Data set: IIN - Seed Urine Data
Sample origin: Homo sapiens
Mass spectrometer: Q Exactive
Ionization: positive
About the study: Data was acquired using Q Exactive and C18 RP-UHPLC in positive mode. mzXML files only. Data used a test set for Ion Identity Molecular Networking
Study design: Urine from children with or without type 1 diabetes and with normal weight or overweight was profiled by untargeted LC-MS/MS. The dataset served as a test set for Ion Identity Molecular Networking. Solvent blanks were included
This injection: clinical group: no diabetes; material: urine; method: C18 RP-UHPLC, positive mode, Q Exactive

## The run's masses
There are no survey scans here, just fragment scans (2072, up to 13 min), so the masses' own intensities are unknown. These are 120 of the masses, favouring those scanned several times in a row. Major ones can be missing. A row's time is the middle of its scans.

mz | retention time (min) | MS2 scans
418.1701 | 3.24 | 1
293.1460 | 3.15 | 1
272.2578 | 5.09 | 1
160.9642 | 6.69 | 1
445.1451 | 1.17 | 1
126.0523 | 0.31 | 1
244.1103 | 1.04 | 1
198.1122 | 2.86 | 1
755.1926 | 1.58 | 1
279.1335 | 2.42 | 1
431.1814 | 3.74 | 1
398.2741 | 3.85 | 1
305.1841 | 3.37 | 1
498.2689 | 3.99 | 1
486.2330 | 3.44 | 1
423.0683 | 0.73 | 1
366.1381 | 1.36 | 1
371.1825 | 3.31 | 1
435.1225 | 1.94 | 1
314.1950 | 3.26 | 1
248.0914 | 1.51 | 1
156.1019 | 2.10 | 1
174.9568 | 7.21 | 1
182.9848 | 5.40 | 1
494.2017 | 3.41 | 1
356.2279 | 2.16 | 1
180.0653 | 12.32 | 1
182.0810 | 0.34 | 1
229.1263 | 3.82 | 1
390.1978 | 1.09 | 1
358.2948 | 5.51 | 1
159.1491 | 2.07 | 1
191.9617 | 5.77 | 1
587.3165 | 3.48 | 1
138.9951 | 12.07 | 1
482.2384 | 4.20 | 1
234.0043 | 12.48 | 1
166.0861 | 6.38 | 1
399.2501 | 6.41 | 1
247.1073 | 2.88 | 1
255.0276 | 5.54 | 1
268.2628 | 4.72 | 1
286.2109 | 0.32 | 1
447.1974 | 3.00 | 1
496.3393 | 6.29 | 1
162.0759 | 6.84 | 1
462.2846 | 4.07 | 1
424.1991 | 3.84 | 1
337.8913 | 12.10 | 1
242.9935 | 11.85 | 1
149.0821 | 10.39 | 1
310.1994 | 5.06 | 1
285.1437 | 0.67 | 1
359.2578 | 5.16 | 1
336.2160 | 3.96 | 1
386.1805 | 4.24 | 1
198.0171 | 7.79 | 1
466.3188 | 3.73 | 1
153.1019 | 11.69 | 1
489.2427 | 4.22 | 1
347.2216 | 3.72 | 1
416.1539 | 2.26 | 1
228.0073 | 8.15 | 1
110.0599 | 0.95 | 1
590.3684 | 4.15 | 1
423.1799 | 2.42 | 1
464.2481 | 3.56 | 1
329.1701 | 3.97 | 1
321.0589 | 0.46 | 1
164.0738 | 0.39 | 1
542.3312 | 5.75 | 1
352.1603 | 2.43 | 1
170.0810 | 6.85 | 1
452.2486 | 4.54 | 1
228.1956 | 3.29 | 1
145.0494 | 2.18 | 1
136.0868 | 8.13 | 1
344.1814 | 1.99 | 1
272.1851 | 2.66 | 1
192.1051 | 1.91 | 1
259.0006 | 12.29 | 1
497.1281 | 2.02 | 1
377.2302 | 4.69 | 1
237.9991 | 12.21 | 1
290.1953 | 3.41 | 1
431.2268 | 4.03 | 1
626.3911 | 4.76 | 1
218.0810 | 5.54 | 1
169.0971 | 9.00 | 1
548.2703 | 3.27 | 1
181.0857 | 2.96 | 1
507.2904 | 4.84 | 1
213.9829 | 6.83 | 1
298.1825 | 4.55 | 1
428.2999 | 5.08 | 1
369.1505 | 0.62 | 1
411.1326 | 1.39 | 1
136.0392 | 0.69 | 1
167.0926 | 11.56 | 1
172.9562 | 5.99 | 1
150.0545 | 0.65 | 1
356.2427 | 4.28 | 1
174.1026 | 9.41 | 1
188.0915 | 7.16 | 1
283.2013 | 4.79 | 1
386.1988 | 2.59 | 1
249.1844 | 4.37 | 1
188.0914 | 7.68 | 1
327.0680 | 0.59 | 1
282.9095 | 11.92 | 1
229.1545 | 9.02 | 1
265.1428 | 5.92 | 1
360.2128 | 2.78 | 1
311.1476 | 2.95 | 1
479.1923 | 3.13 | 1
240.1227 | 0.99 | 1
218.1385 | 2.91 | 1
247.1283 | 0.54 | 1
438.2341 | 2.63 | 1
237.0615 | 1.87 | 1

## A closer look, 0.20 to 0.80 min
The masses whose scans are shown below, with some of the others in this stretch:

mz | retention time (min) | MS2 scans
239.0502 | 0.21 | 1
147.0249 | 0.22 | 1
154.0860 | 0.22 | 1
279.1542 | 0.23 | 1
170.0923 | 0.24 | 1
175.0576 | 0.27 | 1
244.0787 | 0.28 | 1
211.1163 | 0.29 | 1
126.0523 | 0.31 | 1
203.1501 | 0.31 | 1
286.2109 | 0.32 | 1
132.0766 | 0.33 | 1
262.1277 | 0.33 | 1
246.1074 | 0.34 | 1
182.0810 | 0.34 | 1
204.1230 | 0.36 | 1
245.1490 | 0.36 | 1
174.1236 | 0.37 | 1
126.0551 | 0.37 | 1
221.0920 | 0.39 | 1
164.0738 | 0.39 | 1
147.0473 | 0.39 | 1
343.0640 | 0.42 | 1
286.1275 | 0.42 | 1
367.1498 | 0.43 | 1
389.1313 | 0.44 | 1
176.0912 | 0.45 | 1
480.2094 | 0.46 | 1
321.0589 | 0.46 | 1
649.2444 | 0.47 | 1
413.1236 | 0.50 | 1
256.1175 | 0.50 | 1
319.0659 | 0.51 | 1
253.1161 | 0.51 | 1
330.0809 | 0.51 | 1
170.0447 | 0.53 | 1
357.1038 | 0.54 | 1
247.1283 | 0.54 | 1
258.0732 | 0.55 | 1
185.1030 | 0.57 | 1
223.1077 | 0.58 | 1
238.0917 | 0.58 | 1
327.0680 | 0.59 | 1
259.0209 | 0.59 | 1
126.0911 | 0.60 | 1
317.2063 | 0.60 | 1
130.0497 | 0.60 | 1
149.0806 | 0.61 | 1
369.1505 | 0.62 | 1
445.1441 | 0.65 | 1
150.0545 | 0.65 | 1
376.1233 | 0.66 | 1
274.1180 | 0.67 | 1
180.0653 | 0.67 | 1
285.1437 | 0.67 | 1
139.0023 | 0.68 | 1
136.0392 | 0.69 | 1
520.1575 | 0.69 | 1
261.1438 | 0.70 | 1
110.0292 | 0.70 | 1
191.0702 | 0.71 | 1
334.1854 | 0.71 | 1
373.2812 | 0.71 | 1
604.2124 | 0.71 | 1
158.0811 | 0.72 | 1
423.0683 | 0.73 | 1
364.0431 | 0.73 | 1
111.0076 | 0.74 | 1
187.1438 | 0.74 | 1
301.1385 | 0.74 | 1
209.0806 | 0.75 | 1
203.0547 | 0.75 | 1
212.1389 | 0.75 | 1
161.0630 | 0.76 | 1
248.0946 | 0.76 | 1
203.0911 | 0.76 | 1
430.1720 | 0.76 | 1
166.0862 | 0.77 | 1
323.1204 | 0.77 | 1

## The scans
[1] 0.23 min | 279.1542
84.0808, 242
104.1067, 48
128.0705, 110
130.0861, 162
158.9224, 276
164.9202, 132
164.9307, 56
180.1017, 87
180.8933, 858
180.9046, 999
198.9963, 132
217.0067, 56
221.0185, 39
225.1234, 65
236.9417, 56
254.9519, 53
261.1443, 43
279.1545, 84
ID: Small ions: 130.0861 C6H12NO2+, 128.0705 C6H10NO2+, 84.0808 C5H10N+. Often a marker: 84.0808 (lysine or pipecolate immonium); isomers are possible.

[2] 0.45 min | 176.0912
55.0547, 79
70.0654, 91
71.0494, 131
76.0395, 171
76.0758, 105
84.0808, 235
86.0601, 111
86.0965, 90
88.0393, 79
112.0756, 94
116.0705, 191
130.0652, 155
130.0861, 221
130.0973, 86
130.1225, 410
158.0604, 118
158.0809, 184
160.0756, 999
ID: Mass differences fit H2O to 158.0809, CH2O2 to 130.0861, C2H4O2 to 116.0705. C7H14NO4+; most likely C7H13NO4 as [M+H]+. No structure assigned. Some main peaks are unassigned, so the spectrum may be mixed.

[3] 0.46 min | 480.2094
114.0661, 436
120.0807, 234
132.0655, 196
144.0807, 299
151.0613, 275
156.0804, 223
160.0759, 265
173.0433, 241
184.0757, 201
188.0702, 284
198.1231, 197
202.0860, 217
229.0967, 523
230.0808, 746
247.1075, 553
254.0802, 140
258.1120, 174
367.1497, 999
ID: Small ions: 156.0804 C11H10N+, 151.0613 C6H7N4O+, 144.0807 C10H10N+, 120.0807 C8H10N+, 114.0661 C4H8N3O+. Often a marker: 120.0807 (phenylalanine immonium); isomers are possible.

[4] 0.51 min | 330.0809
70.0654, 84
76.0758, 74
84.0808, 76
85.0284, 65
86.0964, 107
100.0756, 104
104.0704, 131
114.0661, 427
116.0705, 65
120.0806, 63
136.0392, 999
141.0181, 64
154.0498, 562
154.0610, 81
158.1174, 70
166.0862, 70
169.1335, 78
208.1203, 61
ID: Mass differences fit C6H8O6 to 154.0498. Best ion formula, uncertain: C13H16NO9+.

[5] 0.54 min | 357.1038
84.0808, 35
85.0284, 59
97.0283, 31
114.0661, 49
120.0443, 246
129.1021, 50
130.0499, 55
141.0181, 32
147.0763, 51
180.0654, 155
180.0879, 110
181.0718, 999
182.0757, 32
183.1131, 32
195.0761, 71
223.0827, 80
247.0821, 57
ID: Mass differences fit C6H8O6 to 181.0718. C13H17N4O8+; most likely C13H16N4O8 as [M+H]+. No structure assigned.

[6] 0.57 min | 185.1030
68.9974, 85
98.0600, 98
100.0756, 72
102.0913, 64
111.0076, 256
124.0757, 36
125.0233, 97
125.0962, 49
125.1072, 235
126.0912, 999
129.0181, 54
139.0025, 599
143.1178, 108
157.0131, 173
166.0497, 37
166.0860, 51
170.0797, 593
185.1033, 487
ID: Best ion formula, uncertain: C7H13N4O2+.

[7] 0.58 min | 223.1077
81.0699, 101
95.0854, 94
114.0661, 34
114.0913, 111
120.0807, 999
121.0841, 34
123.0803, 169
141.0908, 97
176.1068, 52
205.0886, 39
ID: C11H15N2O3+; most likely C11H14N2O3 as [M+H]+. No structure assigned. Likely class: Carboxylic acids and derivatives.

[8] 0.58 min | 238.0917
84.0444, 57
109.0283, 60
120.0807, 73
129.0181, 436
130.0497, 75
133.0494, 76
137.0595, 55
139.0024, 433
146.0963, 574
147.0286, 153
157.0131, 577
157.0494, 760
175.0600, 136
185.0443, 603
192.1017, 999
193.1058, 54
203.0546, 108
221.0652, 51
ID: Mass differences fit H2O + NH3 to 203.0546, C3H9NO2 to 147.0286. Best ion formula, uncertain: C8H16NO7+.

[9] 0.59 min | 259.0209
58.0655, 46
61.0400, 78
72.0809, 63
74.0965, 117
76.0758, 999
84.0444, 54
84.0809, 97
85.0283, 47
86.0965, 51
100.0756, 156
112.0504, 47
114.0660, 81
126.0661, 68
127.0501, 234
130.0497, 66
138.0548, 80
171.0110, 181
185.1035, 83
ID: Small ions: 130.0497 C5H8NO3+, 127.0501 C5H7N2O2+, 126.0661 C5H8N3O+, 84.0444 C4H6NO+.

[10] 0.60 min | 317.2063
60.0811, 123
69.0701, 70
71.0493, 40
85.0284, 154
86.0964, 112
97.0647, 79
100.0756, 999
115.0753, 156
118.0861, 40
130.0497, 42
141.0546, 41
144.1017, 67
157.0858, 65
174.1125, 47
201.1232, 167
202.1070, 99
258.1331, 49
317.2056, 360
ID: Best ion formula, uncertain: C15H29N2O5+.

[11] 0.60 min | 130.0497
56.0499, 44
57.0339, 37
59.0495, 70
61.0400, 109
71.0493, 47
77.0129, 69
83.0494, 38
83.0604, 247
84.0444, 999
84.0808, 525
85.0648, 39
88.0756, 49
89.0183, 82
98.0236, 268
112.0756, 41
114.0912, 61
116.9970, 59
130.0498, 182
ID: Ion formula C5H8NO3+; adduct and structure open.

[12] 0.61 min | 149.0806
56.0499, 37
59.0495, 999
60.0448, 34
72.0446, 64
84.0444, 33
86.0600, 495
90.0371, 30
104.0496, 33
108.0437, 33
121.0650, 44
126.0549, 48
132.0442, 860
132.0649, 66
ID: C6H13O4+; most likely C6H12O4 as [M+H]+. No structure assigned.

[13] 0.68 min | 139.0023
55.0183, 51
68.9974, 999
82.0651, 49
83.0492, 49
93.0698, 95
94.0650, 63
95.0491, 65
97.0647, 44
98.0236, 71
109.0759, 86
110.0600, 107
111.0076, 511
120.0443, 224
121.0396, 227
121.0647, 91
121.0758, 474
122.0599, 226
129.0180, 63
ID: Ion formula C6H3O4+; adduct and structure open.

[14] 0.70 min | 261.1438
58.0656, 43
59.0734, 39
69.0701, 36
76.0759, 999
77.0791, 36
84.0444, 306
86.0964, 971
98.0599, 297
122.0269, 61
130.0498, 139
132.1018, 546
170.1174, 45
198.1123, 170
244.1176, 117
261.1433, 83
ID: Mass differences fit NH3 to 244.1176, C5H7NO3 to 132.1018. [M+H]+ of C11H20N2O5; a weak lead is gamma-Glutamylleucine, CC(C)CC(NC(=O)CCC(N)C(=O)O)C(=O)O or something close to it.

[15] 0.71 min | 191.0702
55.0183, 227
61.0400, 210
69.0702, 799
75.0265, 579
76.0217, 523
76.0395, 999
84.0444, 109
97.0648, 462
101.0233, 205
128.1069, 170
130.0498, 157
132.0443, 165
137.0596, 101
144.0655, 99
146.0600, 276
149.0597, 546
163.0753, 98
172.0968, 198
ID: Mass differences fit C2H2O to 149.0597. Ion formula C11H11O3+; adduct and structure open. This ion alone may not settle the call. Some main peaks are unassigned, so the spectrum may be mixed.

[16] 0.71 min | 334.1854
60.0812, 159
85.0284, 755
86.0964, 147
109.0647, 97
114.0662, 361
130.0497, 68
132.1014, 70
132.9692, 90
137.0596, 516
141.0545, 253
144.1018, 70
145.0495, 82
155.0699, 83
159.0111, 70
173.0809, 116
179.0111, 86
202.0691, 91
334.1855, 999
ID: Likely the lipid CAR 8:1;O3 (C15H27NO7, [M+H]+).

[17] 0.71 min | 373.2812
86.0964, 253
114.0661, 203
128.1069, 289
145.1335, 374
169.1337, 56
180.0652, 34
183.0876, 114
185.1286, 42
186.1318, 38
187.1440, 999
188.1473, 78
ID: Ion formula C18H37N4O4+; adduct and structure open. Likely class: Carboxylic acids and derivatives.

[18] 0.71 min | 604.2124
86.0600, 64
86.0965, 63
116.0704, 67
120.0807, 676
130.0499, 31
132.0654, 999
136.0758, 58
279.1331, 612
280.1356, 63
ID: Small ions: 132.0654 C5H10NO3+, 120.0807 C8H10N+, 116.0704 C5H10NO2+, 86.0965 C5H12N+, 86.0600 C4H8NO+. Often a marker: 120.0807 (phenylalanine immonium); isomers are possible.

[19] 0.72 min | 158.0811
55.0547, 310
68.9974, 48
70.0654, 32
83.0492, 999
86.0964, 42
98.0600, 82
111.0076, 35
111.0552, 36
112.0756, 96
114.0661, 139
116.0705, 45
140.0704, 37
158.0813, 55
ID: Ion formula C7H12NO3+; adduct and structure open.

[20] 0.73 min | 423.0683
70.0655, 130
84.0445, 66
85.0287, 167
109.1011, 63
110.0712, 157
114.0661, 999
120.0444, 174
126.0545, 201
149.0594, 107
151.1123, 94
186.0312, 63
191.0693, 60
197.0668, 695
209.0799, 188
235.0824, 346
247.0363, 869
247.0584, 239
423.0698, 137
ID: Mass differences fit C6H8O6 to 247.0363. Small ions: 151.1123 C10H15O+, 114.0661 C4H8N3O+, 110.0712 C5H8N3+, 85.0287 C4H5O2+, 70.0655 C4H8N+. Often a marker: 110.0712 (histidine immonium); isomers are possible.

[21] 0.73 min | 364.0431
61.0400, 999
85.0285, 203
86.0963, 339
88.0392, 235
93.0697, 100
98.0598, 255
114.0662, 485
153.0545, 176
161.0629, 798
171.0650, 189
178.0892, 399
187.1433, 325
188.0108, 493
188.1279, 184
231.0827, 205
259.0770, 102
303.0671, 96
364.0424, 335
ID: Mass differences fit C6H8O6 to 188.0108. Small ions: 153.0545 C8H9O3+, 114.0662 C4H8N3O+, 88.0392 C3H6NO2+, 86.0963 C5H12N+, 85.0285 C4H5O2+. Often a marker: 86.0963 (leucine or isoleucine immonium); isomers are possible.

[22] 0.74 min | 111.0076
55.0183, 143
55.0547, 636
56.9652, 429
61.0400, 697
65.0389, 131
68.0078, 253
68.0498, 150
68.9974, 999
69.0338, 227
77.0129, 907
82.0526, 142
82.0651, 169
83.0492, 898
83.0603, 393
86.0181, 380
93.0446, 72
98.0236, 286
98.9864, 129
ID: Mass differences fit C2H2O to 68.9974. Ion formula C5H3O3+; adduct and structure open.

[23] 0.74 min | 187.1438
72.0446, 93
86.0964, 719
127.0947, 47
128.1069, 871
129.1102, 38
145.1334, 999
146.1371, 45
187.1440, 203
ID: Putatively N-(5-acetamidopentyl)acetamide (C9H18N2O2, [M+H]+): CC(=O)NCCCCCNC(C)=O

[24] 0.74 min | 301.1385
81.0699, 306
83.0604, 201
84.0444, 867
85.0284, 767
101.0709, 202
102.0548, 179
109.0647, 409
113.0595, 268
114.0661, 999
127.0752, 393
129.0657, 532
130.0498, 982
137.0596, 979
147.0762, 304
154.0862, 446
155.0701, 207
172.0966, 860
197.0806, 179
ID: Mass differences fit C5H7NO3 to 172.0966. C13H21N2O6+; most likely C13H20N2O6 as [M+H]+. No structure assigned.

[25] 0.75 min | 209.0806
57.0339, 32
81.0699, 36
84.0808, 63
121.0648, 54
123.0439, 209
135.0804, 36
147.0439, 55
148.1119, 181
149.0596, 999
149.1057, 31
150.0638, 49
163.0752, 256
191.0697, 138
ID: Ion formula C11H13O4+; adduct and structure open.

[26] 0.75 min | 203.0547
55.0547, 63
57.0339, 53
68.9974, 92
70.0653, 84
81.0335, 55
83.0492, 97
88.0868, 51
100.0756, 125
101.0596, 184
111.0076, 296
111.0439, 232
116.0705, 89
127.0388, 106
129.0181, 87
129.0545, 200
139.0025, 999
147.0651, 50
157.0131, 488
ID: Ion formula C8H11O6+; adduct and structure open.

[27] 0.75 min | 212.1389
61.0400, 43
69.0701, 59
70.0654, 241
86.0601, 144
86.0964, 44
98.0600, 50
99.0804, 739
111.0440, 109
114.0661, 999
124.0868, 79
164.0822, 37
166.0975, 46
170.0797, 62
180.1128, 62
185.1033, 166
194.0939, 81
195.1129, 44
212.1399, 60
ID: Ion formula C10H18N3O2+; adduct and structure open.

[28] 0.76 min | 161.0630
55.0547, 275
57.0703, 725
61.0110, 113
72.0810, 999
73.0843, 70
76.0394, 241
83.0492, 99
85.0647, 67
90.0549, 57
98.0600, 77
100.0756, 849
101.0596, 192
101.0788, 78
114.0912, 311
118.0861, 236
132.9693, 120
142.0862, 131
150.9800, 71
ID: Small ions: 101.0596 C5H9O2+, 100.0756 C5H10NO+, 83.0492 C5H7O+, 57.0703 C4H9+, 55.0547 C4H7+.

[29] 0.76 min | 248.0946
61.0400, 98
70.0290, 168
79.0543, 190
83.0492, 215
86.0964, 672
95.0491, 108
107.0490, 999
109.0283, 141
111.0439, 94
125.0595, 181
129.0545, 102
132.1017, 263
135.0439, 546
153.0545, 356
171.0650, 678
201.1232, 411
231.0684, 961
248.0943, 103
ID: Ion formula C10H18NO4S+; adduct and structure open.

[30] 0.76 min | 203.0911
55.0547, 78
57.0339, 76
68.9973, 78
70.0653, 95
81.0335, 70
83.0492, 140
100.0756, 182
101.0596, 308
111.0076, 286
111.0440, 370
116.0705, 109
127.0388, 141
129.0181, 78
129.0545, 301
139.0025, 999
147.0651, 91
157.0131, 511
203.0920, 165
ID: Best ion formula, uncertain: C9H15O5+.

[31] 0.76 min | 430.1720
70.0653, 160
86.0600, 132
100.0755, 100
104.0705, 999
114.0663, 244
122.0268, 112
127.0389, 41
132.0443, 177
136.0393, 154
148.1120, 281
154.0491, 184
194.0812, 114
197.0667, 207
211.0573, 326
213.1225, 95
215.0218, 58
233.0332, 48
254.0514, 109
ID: Small ions: 148.1120 C10H14N+, 104.0705 C4H10NO2+, 86.0600 C4H8NO+, 70.0653 C4H8N+. Often a marker: 70.0653 (proline immonium); isomers are possible.

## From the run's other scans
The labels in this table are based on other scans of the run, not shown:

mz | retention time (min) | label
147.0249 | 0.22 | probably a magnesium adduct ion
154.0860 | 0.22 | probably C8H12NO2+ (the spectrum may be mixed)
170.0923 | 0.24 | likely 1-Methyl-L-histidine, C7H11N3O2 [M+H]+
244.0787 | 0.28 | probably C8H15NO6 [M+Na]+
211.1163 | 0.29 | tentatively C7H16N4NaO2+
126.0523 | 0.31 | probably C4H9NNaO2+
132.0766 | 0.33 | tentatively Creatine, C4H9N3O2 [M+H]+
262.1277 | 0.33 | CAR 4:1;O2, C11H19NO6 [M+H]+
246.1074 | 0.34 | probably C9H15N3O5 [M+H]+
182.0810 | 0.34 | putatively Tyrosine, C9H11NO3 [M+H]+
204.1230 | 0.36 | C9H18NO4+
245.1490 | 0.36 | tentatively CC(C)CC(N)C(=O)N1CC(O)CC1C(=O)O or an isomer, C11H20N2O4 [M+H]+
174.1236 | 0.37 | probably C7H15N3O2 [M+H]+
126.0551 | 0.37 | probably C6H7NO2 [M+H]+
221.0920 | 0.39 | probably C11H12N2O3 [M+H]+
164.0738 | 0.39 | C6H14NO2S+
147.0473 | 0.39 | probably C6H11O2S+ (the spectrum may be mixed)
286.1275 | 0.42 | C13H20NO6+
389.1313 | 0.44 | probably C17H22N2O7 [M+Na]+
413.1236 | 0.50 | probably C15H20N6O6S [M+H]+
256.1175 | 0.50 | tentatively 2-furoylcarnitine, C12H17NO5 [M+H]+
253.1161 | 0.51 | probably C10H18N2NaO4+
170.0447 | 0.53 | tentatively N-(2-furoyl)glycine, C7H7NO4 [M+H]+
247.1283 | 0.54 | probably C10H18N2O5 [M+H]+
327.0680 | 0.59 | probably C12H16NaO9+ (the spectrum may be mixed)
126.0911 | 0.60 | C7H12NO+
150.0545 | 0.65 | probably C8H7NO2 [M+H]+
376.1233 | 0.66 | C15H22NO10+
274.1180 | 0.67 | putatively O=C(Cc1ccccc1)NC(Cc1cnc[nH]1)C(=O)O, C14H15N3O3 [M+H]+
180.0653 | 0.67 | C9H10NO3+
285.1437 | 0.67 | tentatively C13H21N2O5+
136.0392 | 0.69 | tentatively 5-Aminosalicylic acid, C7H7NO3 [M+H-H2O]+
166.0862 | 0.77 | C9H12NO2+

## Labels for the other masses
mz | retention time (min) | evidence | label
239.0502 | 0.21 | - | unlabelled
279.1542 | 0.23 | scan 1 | unlabelled
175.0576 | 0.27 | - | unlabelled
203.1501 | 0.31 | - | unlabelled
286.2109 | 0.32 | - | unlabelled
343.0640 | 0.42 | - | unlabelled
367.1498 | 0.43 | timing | probably [M+H]+ of the molecule that gives 389.1313 (C17H22N2O7)
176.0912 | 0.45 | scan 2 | probably C7H13NO4 [M+H]+ (the spectrum may be mixed)
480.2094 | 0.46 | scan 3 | unlabelled
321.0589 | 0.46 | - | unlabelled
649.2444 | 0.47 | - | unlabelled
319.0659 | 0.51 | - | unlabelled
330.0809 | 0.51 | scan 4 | tentatively C13H16NO9+
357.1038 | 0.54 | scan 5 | probably C13H16N4O8 [M+H]+
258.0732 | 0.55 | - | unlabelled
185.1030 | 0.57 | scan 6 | tentatively C7H13N4O2+
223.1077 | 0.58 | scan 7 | probably C11H14N2O3 [M+H]+
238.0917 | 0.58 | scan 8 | tentatively C8H16NO7+
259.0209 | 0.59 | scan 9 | unlabelled
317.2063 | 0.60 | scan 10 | tentatively C15H29N2O5+
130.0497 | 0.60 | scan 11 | C5H8NO3+
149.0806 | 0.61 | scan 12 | probably C6H12O4 [M+H]+
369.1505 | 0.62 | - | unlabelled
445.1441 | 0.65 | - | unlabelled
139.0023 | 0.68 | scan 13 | C6H3O4+
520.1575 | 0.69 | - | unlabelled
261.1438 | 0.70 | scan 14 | tentatively gamma-Glutamylleucine or an isomer, C11H20N2O5 [M+H]+
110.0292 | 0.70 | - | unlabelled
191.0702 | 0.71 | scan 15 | probably C11H11O3+ (the spectrum may be mixed)
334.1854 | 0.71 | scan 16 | likely CAR 8:1;O3, C15H27NO7 [M+H]+
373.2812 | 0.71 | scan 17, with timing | probably [2M+H]+ of the molecule that gives 187.1438 (putatively N-(5-acetamidopentyl)acetamide)
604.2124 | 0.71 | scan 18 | unlabelled
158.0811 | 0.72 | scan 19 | C7H12NO3+
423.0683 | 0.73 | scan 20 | unlabelled
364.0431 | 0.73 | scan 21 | unlabelled
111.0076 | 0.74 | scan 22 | probably C5H3O3+
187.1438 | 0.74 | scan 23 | putatively N-(5-acetamidopentyl)acetamide, C9H18N2O2 [M+H]+
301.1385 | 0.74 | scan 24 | probably C13H20N2O6 [M+H]+
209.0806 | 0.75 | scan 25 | C11H13O4+
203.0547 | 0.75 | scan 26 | C8H11O6+
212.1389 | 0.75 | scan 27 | C10H18N3O2+
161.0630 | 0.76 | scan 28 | unlabelled
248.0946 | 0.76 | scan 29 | C10H18NO4S+
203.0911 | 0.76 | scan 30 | tentatively C9H15O5+
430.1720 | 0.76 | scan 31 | unlabelled
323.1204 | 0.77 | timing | probably [M+Na]+ of the molecule that gives 301.1385 (C13H20N2O6)

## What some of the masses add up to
- At 0.44 min, 2 masses probably come from one molecule, C17H22N2O7: 389.1313 [M+Na]+ and 367.1498 [M+H]+.
- At 0.74 min, 2 masses probably come from one molecule, putatively N-(5-acetamidopentyl)acetamide (C9H18N2O2): 187.1438 [M+H]+ and 373.2812 [2M+H]+.
- At 0.74 min, 2 masses probably come from one molecule, C13H20N2O6: 301.1385 [M+H]+ and 323.1204 [M+Na]+.